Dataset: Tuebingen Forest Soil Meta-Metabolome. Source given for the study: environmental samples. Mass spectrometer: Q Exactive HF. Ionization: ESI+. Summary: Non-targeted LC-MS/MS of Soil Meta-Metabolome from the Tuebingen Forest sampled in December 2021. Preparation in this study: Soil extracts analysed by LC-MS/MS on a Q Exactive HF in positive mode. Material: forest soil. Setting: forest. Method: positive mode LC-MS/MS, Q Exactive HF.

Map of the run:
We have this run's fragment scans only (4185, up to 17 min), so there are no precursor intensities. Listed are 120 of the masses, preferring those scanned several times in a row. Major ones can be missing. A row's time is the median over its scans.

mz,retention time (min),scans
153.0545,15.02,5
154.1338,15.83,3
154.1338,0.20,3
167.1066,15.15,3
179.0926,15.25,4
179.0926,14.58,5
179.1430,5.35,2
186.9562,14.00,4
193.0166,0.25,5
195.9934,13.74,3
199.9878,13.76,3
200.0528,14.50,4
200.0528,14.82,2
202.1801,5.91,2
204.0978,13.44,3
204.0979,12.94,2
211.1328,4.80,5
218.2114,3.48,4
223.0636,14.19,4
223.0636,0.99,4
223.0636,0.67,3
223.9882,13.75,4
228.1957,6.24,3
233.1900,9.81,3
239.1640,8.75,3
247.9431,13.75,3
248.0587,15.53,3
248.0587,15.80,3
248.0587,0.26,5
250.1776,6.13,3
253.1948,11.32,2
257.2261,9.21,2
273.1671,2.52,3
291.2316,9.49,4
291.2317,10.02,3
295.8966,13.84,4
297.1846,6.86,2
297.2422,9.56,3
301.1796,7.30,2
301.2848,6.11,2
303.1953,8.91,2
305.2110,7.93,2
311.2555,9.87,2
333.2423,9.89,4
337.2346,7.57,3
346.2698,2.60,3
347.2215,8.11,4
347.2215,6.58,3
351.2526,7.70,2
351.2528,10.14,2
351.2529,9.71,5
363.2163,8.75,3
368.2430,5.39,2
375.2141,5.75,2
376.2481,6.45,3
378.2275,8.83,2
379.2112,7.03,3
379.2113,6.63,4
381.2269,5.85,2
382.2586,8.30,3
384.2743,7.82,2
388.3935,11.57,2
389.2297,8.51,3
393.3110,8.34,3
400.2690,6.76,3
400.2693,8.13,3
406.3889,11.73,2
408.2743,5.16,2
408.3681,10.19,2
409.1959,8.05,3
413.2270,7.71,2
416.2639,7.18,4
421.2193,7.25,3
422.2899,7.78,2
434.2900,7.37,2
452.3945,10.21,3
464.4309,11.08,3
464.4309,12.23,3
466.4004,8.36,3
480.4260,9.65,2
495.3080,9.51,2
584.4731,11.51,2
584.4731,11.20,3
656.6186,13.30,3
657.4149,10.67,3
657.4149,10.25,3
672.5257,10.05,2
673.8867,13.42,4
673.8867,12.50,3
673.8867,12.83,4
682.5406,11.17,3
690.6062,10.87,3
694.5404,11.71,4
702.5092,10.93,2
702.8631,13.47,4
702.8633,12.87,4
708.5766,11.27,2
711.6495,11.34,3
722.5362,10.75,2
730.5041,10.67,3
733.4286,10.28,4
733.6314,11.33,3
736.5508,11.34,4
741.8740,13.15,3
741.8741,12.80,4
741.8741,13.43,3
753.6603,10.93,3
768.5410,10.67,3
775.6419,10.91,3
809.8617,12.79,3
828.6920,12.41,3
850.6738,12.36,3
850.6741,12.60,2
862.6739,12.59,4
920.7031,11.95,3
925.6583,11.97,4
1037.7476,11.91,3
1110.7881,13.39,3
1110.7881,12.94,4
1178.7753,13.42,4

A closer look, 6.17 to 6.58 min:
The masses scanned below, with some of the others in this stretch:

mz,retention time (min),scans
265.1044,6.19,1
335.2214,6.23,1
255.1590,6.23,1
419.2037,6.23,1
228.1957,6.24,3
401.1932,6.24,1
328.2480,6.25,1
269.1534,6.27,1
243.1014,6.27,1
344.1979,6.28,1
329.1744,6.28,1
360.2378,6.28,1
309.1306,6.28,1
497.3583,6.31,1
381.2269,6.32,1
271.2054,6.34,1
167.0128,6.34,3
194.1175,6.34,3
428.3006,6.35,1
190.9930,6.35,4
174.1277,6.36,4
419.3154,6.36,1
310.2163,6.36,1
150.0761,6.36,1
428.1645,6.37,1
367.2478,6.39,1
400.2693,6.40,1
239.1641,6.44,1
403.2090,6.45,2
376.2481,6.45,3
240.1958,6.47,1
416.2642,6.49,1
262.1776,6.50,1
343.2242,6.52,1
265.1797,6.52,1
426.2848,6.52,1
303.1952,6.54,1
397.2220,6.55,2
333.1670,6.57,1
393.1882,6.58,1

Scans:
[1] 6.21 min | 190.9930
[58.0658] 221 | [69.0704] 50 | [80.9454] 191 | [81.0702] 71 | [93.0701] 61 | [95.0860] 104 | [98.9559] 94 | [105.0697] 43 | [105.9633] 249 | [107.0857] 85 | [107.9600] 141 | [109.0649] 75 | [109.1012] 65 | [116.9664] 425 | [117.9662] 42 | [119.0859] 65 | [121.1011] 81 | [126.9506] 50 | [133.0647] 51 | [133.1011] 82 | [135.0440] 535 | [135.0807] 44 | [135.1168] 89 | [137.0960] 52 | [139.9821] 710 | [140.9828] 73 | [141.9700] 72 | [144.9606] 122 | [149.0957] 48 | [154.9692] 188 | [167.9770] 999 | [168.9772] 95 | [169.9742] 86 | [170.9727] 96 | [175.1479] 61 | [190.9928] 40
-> Likely inorganic or metal-containing ion.

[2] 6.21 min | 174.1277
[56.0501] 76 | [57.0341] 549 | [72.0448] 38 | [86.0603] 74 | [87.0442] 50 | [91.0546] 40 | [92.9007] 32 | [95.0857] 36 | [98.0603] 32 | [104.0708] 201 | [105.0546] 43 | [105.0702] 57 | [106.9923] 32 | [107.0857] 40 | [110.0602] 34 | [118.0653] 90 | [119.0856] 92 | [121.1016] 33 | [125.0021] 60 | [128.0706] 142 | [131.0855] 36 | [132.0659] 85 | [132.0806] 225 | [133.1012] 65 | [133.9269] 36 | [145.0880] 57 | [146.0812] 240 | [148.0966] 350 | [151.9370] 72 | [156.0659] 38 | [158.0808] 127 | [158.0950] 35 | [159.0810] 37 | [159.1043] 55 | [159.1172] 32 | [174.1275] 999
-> Best ion formula, uncertain: C12H16N+. Much of the strong signal is not assigned to this ion.

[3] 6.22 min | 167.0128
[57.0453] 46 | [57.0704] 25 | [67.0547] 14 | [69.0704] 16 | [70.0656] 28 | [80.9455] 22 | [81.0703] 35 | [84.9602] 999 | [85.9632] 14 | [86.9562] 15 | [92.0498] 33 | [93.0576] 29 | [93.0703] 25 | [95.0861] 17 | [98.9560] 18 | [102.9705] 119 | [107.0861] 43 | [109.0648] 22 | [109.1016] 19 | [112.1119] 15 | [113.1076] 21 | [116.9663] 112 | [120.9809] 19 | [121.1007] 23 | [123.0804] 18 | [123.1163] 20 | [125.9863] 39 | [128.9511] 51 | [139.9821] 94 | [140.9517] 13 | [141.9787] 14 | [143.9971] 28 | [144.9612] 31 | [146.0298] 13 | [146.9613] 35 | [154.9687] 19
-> Likely inorganic or metal-containing ion.

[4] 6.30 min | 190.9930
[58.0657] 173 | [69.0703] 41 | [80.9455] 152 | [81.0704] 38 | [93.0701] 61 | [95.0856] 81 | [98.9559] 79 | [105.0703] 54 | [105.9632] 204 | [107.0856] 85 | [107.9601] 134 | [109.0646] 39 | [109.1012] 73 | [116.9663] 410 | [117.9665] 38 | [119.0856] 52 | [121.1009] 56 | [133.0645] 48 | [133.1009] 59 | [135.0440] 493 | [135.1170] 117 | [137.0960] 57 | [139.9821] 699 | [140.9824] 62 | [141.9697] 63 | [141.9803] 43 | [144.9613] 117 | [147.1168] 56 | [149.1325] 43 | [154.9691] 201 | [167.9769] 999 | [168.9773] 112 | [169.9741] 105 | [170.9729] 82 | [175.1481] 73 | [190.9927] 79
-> Likely inorganic or metal-containing ion.

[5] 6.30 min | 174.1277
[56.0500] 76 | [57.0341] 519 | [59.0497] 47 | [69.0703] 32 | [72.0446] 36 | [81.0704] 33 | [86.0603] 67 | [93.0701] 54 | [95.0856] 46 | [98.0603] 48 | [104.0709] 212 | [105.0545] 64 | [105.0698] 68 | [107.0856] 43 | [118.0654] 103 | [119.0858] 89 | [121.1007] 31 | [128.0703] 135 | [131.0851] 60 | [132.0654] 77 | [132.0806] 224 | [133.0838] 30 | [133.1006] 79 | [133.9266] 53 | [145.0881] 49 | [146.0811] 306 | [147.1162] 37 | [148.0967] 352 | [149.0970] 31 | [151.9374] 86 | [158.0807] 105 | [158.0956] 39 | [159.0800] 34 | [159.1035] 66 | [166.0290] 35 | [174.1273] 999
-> Best ion formula, uncertain: C12H16N+.

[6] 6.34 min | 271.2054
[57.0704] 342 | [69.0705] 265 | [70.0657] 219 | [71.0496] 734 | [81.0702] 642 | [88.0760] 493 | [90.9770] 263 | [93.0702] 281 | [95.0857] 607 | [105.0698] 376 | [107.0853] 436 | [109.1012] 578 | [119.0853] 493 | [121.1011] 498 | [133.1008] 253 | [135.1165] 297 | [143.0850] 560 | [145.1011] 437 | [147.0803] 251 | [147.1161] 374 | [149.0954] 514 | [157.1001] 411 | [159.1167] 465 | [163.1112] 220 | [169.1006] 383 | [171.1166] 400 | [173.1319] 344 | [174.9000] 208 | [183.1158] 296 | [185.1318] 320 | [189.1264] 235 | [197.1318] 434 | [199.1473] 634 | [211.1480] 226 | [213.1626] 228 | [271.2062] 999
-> Low-mass fragments fit 171.1166 C13H15+, 159.1167 C12H15+, 147.0803 C10H11O+, 145.1011 C11H13+, 119.0853 C9H11+, 109.1012 C8H13+, 107.0853 C8H11+, 105.0698 C8H9+, 95.0857 C7H11+, 93.0702 C7H9+, 81.0702 C6H9+, 71.0496 C4H7O+, 57.0704 C4H9+.

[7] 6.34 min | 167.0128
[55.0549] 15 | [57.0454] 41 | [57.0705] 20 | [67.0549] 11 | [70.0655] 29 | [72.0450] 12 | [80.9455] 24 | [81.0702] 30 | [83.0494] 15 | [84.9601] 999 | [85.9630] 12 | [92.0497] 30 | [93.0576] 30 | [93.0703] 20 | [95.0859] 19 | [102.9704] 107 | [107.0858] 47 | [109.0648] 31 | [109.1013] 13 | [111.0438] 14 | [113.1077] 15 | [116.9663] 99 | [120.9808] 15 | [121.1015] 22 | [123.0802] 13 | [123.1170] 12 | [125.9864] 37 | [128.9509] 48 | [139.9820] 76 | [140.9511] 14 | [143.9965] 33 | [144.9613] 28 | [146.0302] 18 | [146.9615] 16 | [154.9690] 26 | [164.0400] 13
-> Likely inorganic or metal-containing ion.

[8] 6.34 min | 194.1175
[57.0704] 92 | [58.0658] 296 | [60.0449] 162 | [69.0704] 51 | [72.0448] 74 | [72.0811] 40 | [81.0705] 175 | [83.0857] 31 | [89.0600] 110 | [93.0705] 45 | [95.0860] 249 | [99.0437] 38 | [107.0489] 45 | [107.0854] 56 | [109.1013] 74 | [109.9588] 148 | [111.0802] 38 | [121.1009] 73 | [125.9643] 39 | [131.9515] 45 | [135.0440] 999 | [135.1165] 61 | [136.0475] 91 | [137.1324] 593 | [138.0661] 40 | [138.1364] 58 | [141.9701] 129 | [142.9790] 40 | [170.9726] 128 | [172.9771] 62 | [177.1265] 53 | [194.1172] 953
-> Likely formula C11H15NO2 ([M+H]+, ion C11H16NO2+).
Peak assignments:
- m/z 194.1172 C11H16NO2+ (precursor)
- m/z 135.1165 C10H15+ (loss of CHNO2)
- m/z 135.0440 C8H7O2+ (loss of C3H9N)
- m/z 109.1013 C8H13+ (loss of C3H3NO2)
- m/z 107.0854 C8H11+ (loss of C3H5NO2)
- m/z 107.0489 C7H7O+ (loss of C4H9NO)
- m/z 95.0860 C7H11+ (loss of C4H5NO2)
- m/z 93.0705 C7H9+
- m/z 81.0705 C6H9+
- m/z 72.0448 C3H6NO+
- m/z 69.0704 C5H9+
- m/z 60.0449 C2H6NO+
- m/z 58.0658 C3H8N+
- m/z 57.0704 C4H9+

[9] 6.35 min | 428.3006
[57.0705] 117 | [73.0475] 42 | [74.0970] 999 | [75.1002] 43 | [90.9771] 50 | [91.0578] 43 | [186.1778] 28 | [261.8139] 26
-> Low-mass fragments fit 74.0970 C4H12N+. Formula candidates: C23H42NO6+ 0.39.

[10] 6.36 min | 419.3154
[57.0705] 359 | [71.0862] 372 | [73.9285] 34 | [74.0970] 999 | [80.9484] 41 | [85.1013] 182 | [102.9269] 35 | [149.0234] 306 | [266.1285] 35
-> Ion formula C26H43O4+; adduct and structure open.
Peak assignments:
- m/z 149.0234 C8H5O3+
- m/z 85.1013 C6H13+
- m/z 71.0862 C5H11+
- m/z 57.0705 C4H9+

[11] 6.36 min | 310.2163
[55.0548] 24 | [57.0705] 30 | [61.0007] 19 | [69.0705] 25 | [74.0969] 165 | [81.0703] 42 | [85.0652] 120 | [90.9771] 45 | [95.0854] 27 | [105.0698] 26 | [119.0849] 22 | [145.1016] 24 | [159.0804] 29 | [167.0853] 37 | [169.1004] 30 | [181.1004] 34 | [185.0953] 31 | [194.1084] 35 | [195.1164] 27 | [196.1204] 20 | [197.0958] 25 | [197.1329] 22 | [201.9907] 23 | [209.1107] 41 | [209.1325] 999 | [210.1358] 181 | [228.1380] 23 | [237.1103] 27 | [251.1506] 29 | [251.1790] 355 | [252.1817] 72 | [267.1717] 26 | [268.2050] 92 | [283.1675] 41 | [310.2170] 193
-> Ion formula C21H28NO+; adduct and structure open.
Peak assignments:
- m/z 310.2170 C21H28NO+ (precursor)
- m/z 251.1790 C19H23+ (loss of C2H5NO)
- m/z 209.1325 C16H17+
- m/z 85.0652 C5H9O+
- m/z 81.0703 C6H9+
- m/z 74.0969 C4H12N+

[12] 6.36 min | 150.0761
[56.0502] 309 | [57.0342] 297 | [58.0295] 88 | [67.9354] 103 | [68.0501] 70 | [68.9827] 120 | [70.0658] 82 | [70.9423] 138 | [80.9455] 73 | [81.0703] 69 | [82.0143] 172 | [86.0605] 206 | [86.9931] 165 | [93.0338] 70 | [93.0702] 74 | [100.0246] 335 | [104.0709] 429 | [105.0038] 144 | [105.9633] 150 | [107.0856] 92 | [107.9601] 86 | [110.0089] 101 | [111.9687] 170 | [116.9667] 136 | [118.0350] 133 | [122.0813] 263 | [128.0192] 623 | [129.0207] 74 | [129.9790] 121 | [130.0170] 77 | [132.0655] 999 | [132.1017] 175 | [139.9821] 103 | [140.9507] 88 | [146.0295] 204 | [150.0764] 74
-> Likely formula C5H11NO4 ([M+H]+, ion C5H12NO4+). Much of the strong signal is not assigned to this ion.

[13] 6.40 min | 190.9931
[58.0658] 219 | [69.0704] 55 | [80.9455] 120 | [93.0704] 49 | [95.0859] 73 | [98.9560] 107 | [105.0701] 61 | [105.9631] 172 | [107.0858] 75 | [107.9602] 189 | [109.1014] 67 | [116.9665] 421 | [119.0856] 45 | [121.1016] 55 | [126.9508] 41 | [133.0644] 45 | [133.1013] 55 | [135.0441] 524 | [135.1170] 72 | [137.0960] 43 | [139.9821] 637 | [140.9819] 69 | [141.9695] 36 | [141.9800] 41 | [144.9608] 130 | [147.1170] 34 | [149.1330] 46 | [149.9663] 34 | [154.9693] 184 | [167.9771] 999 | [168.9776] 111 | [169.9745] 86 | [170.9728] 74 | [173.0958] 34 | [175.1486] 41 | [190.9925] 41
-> Likely inorganic or metal-containing ion.

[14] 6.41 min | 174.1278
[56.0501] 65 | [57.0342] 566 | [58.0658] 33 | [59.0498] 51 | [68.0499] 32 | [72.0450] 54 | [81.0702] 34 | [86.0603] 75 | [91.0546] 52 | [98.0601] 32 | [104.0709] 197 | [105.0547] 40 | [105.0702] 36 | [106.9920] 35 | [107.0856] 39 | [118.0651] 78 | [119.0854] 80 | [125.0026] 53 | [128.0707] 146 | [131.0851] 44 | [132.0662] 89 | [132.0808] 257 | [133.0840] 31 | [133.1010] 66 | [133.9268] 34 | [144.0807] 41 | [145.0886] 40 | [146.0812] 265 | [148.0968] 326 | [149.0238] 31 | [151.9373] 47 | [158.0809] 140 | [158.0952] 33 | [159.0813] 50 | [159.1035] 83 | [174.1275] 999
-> Best ion formula, uncertain: C12H16N+. Much of the strong signal is not assigned to this ion.

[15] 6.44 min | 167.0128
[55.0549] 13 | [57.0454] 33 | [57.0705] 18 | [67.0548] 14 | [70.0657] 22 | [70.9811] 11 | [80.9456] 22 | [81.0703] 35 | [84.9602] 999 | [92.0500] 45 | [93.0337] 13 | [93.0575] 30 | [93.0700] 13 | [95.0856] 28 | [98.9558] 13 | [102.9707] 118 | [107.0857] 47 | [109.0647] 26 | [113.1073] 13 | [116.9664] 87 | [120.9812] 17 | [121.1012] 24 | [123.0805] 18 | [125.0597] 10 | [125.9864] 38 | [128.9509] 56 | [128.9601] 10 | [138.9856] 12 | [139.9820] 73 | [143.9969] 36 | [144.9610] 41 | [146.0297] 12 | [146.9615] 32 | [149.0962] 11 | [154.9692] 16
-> Likely inorganic or metal-containing ion.

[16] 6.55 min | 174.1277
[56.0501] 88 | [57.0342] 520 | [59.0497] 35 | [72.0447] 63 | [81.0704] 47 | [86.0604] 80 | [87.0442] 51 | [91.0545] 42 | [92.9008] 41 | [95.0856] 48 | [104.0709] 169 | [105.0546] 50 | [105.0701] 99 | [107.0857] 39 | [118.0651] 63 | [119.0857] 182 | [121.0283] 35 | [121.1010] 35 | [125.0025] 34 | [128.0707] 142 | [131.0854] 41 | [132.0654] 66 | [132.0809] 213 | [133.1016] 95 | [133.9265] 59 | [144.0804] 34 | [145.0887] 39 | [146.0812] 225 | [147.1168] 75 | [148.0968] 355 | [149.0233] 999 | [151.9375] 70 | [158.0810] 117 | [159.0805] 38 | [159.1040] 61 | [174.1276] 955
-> Best ion formula, uncertain: C12H16N+. Much of the strong signal is not assigned to this ion.

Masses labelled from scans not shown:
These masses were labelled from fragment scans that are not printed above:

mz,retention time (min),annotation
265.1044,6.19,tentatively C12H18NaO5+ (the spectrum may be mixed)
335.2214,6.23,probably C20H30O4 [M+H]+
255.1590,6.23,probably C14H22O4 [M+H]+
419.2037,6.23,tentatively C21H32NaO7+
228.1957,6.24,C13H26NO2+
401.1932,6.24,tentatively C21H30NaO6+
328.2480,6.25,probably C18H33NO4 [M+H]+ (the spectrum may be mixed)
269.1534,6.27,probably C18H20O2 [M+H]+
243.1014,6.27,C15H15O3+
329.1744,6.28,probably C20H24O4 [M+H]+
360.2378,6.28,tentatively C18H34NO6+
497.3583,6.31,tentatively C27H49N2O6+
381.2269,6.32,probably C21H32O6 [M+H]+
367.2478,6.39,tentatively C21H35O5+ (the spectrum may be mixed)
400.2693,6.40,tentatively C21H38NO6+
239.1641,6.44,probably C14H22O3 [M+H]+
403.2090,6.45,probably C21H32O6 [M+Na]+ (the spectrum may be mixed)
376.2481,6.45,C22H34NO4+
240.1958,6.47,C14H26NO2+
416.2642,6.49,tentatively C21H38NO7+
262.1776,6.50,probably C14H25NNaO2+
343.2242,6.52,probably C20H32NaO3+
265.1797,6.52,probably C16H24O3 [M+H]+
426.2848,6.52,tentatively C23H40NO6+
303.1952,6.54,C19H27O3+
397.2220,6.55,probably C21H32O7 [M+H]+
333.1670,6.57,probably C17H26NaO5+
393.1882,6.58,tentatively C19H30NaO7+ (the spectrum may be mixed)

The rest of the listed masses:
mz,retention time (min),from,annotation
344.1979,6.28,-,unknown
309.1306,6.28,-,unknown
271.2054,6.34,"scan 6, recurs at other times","unknown (perhaps background, or a peak's tail)"
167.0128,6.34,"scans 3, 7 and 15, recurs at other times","probably an inorganic or metal-containing ion (perhaps background, or a peak's tail)"
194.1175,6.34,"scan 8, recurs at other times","probably C11H15NO2 [M+H]+ (perhaps background, or a peak's tail)"
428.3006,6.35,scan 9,unknown
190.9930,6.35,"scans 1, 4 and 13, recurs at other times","probably an inorganic or metal-containing ion (perhaps background, or a peak's tail)"
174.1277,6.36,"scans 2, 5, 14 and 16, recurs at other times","tentatively C12H16N+ (the spectrum may be mixed) (perhaps background, or a peak's tail)"
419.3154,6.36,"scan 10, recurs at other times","C26H43O4+ (perhaps background, or a peak's tail)"
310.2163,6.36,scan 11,C21H28NO+
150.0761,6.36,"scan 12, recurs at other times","probably C5H11NO4 [M+H]+ (the spectrum may be mixed) (perhaps background, or a peak's tail)"
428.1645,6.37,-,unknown